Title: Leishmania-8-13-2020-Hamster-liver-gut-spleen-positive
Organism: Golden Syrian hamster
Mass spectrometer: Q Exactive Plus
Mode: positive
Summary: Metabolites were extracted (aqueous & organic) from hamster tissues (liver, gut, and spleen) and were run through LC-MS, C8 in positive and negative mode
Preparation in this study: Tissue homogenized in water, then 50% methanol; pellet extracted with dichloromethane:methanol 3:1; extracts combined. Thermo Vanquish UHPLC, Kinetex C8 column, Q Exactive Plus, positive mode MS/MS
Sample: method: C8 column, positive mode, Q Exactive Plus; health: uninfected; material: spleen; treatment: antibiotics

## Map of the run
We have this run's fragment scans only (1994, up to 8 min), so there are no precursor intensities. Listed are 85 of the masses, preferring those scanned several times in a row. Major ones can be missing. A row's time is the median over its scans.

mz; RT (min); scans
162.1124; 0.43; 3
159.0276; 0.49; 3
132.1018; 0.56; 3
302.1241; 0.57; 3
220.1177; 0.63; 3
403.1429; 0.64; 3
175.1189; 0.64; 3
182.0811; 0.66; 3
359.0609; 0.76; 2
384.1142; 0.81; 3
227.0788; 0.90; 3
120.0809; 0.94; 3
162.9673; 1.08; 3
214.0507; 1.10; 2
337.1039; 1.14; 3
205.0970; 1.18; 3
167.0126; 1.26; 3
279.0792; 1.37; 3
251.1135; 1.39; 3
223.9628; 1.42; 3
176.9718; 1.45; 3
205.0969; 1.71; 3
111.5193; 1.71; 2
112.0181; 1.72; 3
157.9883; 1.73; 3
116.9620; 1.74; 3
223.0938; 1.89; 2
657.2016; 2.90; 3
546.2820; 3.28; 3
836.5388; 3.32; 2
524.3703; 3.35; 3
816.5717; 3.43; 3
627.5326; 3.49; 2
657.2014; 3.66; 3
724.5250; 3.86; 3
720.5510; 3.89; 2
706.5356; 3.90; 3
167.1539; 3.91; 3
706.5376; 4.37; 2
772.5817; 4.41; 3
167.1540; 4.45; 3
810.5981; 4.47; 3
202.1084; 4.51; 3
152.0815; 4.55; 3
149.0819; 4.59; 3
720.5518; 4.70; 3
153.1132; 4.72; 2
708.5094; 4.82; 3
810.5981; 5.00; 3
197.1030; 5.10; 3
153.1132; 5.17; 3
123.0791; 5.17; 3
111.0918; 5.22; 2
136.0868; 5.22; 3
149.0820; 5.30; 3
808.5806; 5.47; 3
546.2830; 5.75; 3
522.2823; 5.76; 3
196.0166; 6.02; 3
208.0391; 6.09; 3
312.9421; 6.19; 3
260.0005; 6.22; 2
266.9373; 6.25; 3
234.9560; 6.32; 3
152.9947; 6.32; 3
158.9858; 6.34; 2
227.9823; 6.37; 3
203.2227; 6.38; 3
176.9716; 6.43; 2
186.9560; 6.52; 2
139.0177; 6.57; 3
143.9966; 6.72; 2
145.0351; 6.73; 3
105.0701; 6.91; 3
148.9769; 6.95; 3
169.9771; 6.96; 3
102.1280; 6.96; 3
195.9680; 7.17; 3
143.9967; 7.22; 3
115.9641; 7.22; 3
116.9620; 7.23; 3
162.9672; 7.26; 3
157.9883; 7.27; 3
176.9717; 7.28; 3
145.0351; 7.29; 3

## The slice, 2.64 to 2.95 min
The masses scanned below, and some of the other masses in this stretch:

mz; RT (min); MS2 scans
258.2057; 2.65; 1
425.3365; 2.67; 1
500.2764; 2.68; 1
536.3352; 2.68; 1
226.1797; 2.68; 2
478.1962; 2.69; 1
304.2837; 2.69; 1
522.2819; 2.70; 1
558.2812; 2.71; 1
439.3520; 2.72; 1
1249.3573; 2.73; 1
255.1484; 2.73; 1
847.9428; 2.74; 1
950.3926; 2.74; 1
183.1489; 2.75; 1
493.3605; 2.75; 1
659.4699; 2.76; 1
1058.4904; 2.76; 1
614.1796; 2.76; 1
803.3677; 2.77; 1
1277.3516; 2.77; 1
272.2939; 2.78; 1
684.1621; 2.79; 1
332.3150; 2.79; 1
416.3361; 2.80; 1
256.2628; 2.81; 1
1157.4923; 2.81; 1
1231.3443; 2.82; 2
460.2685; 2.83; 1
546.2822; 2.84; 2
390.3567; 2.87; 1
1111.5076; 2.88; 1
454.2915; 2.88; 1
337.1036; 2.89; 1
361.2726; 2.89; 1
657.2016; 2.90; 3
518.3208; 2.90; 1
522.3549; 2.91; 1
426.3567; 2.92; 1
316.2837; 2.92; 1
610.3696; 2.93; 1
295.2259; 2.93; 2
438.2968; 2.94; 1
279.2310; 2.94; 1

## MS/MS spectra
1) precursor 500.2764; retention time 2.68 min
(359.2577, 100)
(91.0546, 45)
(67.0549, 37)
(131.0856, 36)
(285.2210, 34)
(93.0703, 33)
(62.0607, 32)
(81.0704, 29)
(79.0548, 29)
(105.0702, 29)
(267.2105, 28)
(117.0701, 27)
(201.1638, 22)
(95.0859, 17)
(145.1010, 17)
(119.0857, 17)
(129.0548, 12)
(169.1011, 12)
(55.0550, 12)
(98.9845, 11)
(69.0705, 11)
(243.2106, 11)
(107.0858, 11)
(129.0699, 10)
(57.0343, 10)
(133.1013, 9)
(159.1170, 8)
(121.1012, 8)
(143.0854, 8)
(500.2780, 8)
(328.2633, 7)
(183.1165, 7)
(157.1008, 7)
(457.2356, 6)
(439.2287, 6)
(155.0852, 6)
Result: Probably LPE 20:5, C25H42NO7P, as [M+H]+.
Peak formulas, by exact mass: 55.0550 = C4H7+ | 57.0343 = C3H5O+ | 62.0607 = C2H8NO+ | 67.0549 = C5H7+ | 69.0705 = C5H9+ | 79.0548 = C6H7+ | 81.0704 = C6H9+ | 91.0546 = C7H7+ | 93.0703 = C7H9+ | 95.0859 = C7H11+ | 98.9845 = H4O4P+ | 105.0702 = C8H9+ | 107.0858 = C8H11+ | 117.0701 = C9H9+ | 119.0857 = C9H11+ | 121.1012 = C9H13+ | 129.0548 = C6H9O3+ | 129.0699 = C10H9+ | 131.0856 = C10H11+ | 133.1013 = C10H13+ | 143.0854 = C11H11+ | 145.1010 = C11H13+ | 155.0852 = C12H11+ | 157.1008 = C12H13+ | 159.1170 = C12H15+ | 169.1011 = C13H13+ | 183.1165 = C14H15+ | 201.1638 = C15H21+ | 243.2106 = C18H27+ | 285.2210 = C20H29O+ | 328.2633 = C22H34NO+ | 359.2577 = C23H35O3+ | 457.2356 = C23H38O7P+ loss of C2H5N | 500.2780 = C25H43NO7P+ (precursor)

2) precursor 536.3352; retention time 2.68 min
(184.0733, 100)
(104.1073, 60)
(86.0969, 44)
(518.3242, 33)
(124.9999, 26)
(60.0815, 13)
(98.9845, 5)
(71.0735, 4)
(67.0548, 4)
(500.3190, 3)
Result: Likely formula C26H50NO8P ([M+H]+, ion C26H51NO8P+). Class: Glycerophospholipids.
Peak formulas, by exact mass: 60.0815 = C3H10N+ | 86.0969 = C5H12N+ | 98.9845 = H4O4P+ | 104.1073 = C5H14NO+ | 124.9999 = C2H6O4P+ | 184.0733 = C5H15NO4P+ | 518.3242 = C26H49NO7P+ loss of H2O

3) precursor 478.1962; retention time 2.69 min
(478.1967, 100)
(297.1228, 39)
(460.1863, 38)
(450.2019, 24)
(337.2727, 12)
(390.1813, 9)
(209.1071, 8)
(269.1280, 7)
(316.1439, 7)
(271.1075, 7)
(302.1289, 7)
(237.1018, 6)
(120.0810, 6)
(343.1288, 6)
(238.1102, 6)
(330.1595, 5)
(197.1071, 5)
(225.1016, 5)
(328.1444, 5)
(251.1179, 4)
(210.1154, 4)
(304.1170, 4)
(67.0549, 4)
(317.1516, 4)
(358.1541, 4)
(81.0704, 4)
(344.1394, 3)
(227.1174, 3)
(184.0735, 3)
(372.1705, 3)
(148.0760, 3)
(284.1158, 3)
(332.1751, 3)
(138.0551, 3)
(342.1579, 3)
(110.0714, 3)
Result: Ion formula C26H28N3O6+; adduct and structure open. A better scan would help confirm this.
Peak formulas, by exact mass: 67.0549 = C5H7+ | 81.0704 = C6H9+ | 110.0714 = C5H8N3+ | 120.0810 = C8H10N+ | 138.0551 = C7H8NO2+ | 148.0760 = C9H10NO+ | 197.1071 = C13H13N2+ | 209.1071 = C14H13N2+ | 210.1154 = C14H14N2+• | 227.1174 = C14H15N2O+ | 237.1018 = C15H13N2O+ | 238.1102 = C15H14N2O+• | 251.1179 = C16H15N2O+ | 269.1280 = C16H17N2O2+ | 271.1075 = C15H15N2O3+ | 297.1228 = C17H17N2O3+ | 302.1289 = C19H16N3O+ | 316.1439 = C20H18N3O+ | 317.1516 = C17H21N2O4+ | 328.1444 = C21H18N3O+ | 330.1595 = C21H20N3O+ | 332.1751 = C21H22N3O+ | 343.1288 = C18H19N2O5+ | 344.1394 = C21H18N3O2+ | 372.1705 = C23H22N3O2+ | 390.1813 = C23H24N3O3+ loss of C3H4O3 | 450.2019 = C25H28N3O5+ loss of CO | 460.1863 = C26H26N3O5+ loss of H2O | 478.1967 = C26H28N3O6+ (precursor)

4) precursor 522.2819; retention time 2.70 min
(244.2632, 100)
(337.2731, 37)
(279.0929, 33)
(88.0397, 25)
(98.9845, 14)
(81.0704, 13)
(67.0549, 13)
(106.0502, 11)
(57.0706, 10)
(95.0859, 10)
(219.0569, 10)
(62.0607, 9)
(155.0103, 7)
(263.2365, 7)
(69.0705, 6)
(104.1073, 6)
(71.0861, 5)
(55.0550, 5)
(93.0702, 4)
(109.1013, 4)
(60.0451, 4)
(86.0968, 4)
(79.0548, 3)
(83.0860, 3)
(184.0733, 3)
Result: Tentatively the lipid LPS 18:2 (C24H44NO9P, [M+H]+).
Peak formulas, by exact mass: 55.0550 = C4H7+ | 57.0706 = C4H9+ | 62.0607 = C2H8NO+ | 67.0549 = C5H7+ | 69.0705 = C5H9+ | 71.0861 = C5H11+ | 81.0704 = C6H9+ | 88.0397 = C3H6NO2+ | 93.0702 = C7H9+ | 95.0859 = C7H11+ | 98.9845 = H4O4P+ | 104.1073 = C5H14NO+ | 106.0502 = C3H8NO3+ | 109.1013 = C8H13+ | 155.0103 = C3H8O5P+ | 244.2632 = C15H34NO+ | 263.2365 = C18H31O+ | 337.2731 = C21H37O3+

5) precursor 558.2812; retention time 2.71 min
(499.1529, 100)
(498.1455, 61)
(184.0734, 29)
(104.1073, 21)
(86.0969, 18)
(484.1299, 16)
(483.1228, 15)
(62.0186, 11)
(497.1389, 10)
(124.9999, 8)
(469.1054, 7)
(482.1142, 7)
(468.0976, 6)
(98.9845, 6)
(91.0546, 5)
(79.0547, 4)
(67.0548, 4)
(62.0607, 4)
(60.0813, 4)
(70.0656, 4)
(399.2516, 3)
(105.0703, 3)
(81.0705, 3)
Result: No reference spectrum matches. No formula scored well. Low-mass fragments fit 104.1073 C5H14NO+, 86.0969 C5H12N+. Often a marker: 104.1073 (choline); isomers are possible.

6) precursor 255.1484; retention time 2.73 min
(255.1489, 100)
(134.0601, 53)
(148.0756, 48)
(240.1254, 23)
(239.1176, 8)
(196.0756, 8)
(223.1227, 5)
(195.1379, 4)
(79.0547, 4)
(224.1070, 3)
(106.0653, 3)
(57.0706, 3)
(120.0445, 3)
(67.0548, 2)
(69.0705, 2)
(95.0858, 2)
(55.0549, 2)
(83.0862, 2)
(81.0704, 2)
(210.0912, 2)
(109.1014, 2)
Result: Tentatively N,N-dimethyl-4-[4-(methylamino)benzoyl]aniline, CNc1ccc(C(=O)c2ccc(N(C)C)cc2)cc1 (C16H18N2O, [M+H]+). Class: Benzene and substituted derivatives.
Peak formulas, by exact mass: 57.0706 = C4H9+ | 67.0548 = C5H7+ | 69.0705 = C5H9+ | 79.0547 = C6H7+ | 106.0653 = C7H8N+ | 120.0445 = C7H6NO+ | 134.0601 = C8H8NO+ | 148.0756 = C9H10NO+ | 196.0756 = C13H10NO+ loss of C3H9N | 223.1227 = C15H15N2+ loss of CH4O | 224.1070 = C15H14NO+ loss of CH5N | 239.1176 = C15H15N2O+ loss of CH4 | 240.1254 = C15H16N2O+• | 255.1489 = C16H19N2O+ (precursor)
Candidates for C16H18N2O [M+H]+, with the chance of each: N,N-dimethyl-4-[4-(methylamino)benzoyl]aniline, CNc1ccc(C(=O)c2ccc(N(C)C)cc2)cc1: 0.63 | other: 0.37

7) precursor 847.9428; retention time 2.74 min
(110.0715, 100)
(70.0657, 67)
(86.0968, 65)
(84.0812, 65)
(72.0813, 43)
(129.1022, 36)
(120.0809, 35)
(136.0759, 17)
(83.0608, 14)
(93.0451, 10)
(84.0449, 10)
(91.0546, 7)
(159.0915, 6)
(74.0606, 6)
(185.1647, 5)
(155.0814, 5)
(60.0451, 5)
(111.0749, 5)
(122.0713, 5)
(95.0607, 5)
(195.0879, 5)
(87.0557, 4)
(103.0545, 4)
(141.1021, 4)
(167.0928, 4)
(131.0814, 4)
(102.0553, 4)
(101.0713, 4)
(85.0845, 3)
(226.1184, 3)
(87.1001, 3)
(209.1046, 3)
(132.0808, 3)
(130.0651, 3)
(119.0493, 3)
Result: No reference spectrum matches. No formula scored well. Low-mass fragments fit 159.0915 C10H11N2+, 120.0809 C8H10N+, 110.0715 C5H8N3+, 93.0451 C5H5N2+, 91.0546 C7H7+, 86.0968 C5H12N+, 84.0812 C5H10N+, 84.0449 C4H6NO+, 83.0608 C4H7N2+, 74.0606 C3H8NO+, 72.0813 C4H10N+, 70.0657 C4H8N+. Often a marker: 120.0809 (phenylalanine immonium), 110.0715 (histidine immonium), 86.0968 (leucine or isoleucine immonium); isomers are possible.

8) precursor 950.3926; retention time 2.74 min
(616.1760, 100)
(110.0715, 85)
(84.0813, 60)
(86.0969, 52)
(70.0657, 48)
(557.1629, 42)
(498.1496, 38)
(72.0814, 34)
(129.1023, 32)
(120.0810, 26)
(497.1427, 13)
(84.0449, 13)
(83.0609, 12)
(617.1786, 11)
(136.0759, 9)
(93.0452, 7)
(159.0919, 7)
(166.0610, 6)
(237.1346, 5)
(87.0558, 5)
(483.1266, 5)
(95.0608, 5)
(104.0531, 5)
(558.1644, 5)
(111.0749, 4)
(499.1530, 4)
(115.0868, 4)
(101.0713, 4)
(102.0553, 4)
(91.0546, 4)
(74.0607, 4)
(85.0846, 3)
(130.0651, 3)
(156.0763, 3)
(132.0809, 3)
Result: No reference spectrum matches. No formula scored well. Low-mass fragments fit 159.0919 C10H11N2+, 120.0810 C8H10N+, 110.0715 C5H8N3+, 93.0452 C5H5N2+, 87.0558 C3H7N2O+, 86.0969 C5H12N+, 84.0813 C5H10N+, 84.0449 C4H6NO+, 83.0609 C4H7N2+, 72.0814 C4H10N+, 70.0657 C4H8N+. Often a marker: 120.0810 (phenylalanine immonium), 110.0715 (histidine immonium), 84.0813 (lysine or pipecolate immonium); isomers are possible.

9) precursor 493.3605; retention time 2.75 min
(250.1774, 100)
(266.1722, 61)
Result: Best ion formula, uncertain: C26H50N2NaO5+. Another ion of the same compound would help confirm this.
Peak formulas, by exact mass: 250.1774 = C13H25NNaO2+ | 266.1722 = C13H25NNaO3+

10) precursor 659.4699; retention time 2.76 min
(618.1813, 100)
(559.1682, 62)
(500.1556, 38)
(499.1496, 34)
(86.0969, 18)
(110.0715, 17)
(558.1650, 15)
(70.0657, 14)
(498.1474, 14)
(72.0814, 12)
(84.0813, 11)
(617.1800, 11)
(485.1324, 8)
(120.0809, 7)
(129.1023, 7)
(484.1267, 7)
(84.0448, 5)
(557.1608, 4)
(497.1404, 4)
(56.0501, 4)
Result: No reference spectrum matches. No formula scored well. Low-mass fragments fit 120.0809 C8H10N+, 110.0715 C5H8N3+, 86.0969 C5H12N+, 84.0813 C5H10N+, 72.0814 C4H10N+, 70.0657 C4H8N+. Often a marker: 110.0715 (histidine immonium); isomers are possible.

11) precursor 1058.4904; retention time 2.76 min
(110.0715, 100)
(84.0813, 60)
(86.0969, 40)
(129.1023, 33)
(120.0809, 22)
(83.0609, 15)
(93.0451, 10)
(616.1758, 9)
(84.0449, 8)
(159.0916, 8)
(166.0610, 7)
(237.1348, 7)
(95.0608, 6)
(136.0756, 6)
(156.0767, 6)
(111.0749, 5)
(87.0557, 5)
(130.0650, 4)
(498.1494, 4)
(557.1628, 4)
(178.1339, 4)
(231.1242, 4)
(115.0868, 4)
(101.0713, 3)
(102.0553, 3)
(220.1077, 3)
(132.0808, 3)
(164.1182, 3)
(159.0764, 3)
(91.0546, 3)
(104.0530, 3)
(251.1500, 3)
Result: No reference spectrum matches. No formula scored well. Low-mass fragments fit 159.0916 C10H11N2+, 156.0767 C6H10N3O2+, 120.0809 C8H10N+, 110.0715 C5H8N3+, 95.0608 C5H7N2+, 93.0451 C5H5N2+, 86.0969 C5H12N+, 84.0813 C5H10N+, 84.0449 C4H6NO+, 83.0609 C4H7N2+. Often a marker: 120.0809 (phenylalanine immonium), 110.0715 (histidine immonium), 86.0969 (leucine or isoleucine immonium); isomers are possible.

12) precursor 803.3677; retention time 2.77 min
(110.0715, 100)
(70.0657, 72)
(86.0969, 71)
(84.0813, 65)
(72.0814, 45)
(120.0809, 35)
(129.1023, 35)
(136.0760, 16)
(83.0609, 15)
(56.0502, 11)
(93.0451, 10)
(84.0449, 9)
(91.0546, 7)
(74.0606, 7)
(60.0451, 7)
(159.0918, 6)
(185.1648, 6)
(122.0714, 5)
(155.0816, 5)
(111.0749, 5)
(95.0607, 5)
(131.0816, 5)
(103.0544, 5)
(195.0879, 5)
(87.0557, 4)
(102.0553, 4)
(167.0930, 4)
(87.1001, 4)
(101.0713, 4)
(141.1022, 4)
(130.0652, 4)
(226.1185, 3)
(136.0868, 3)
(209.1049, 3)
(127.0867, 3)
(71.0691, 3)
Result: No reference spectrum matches. No formula scored well. Low-mass fragments fit 159.0918 C10H11N2+, 122.0714 C6H8N3+, 120.0809 C8H10N+, 110.0715 C5H8N3+, 95.0607 C5H7N2+, 93.0451 C5H5N2+, 91.0546 C7H7+, 86.0969 C5H12N+, 84.0813 C5H10N+, 84.0449 C4H6NO+, 83.0609 C4H7N2+, 74.0606 C3H8NO+, 72.0814 C4H10N+, 70.0657 C4H8N+, 60.0451 C2H6NO+, 56.0502 C3H6N+. Often a marker: 120.0809 (phenylalanine immonium), 110.0715 (histidine immonium), 86.0969 (leucine or isoleucine immonium); isomers are possible.

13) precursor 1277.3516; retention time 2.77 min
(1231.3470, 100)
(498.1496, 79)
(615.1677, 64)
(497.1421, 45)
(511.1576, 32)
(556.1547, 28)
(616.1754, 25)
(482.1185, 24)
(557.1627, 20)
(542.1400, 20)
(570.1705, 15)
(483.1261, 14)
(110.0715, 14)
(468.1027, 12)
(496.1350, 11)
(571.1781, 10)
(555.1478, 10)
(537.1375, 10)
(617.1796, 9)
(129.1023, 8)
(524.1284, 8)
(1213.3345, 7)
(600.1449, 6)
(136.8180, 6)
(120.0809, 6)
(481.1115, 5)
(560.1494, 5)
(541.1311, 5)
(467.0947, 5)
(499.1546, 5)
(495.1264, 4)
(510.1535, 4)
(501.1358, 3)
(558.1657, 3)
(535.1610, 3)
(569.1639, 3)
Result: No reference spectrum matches. No formula scored well. Low-mass fragments fit 120.0809 C8H10N+, 110.0715 C5H8N3+.

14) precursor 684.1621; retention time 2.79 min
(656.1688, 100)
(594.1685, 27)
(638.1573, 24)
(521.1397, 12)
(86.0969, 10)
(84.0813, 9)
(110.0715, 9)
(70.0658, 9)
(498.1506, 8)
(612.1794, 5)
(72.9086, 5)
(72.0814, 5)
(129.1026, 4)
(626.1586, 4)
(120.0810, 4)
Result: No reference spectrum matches. No formula scored well. Losses from the precursor: CO to 656.1688. Low-mass fragments fit 110.0715 C5H8N3+, 86.0969 C5H12N+, 84.0813 C5H10N+, 70.0658 C4H8N+.

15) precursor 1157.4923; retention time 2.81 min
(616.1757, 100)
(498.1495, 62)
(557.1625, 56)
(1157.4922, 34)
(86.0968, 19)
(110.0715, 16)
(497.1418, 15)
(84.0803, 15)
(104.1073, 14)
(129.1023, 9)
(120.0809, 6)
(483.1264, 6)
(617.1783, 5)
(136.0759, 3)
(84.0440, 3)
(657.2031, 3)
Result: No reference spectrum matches. No formula scored well. Low-mass fragments fit 120.0809 C8H10N+, 110.0715 C5H8N3+, 104.1073 C5H14NO+, 86.0968 C5H12N+, 84.0803 C5H10N+. Often a marker: 110.0715 (histidine immonium); isomers are possible.

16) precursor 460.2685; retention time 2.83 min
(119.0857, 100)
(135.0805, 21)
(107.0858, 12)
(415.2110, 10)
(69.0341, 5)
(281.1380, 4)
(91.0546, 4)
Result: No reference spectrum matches. Ranked ion formulas (unconfirmed): C26H38NO6+ 0.85. Assuming C26H38NO6+: fragment formulas: 415.2110 C24H31O6+, 281.1380 C15H21O5+, 135.0805 C9H11O+, 119.0857 C9H11+, 107.0858 C8H11+, 69.0341 C4H5O+.

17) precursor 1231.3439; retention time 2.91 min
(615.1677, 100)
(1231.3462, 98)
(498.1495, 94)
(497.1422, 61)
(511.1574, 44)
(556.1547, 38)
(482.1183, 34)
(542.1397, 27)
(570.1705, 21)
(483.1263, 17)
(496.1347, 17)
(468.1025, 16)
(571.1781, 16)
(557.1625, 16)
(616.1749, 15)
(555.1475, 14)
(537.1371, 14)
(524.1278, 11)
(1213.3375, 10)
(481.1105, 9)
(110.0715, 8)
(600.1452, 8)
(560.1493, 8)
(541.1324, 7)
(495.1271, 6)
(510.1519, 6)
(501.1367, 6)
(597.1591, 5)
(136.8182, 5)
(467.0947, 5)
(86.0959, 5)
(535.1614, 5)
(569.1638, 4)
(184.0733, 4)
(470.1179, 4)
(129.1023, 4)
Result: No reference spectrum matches. No formula scored well. Losses from the precursor: H2O to 1213.3375. Low-mass fragments fit 110.0715 C5H8N3+.

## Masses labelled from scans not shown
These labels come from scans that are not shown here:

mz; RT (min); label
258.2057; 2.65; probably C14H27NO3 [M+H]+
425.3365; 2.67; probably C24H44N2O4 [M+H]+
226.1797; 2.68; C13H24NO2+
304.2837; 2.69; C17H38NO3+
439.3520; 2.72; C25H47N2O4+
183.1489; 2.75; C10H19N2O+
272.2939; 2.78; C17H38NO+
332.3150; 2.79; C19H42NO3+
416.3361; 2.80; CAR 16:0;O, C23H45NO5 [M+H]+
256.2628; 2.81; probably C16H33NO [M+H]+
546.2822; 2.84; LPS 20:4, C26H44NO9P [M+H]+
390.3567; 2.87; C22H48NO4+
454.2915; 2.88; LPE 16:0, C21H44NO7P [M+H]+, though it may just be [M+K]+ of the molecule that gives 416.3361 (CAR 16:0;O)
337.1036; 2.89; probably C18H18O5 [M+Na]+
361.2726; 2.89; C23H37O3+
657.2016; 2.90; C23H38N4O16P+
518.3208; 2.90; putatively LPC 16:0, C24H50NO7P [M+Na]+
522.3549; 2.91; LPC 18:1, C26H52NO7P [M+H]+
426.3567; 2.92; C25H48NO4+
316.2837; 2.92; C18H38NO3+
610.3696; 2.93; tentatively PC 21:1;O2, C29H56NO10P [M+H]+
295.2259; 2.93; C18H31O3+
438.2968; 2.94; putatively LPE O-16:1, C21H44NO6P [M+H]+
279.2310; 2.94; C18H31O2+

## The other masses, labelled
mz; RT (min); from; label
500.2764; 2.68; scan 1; likely LPE 20:5, C25H42NO7P [M+H]+
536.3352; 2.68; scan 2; probably C26H50NO8P [M+H]+
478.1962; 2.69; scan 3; probably C26H28N3O6+
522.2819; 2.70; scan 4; tentatively LPS 18:2, C24H44NO9P [M+H]+
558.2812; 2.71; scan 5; not assigned
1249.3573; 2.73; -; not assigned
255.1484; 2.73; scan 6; tentatively N,N-dimethyl-4-[4-(methylamino)benzoyl]aniline, C16H18N2O [M+H]+, usually a lab contaminant
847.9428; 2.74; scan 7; not assigned
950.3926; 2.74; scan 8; not assigned
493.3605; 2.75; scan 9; tentatively C26H50N2NaO5+
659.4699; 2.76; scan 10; not assigned
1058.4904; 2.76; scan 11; not assigned
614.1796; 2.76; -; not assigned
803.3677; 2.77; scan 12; not assigned
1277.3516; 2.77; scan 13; not assigned
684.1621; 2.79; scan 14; not assigned
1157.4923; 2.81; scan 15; not assigned
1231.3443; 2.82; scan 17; not assigned
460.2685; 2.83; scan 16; not assigned
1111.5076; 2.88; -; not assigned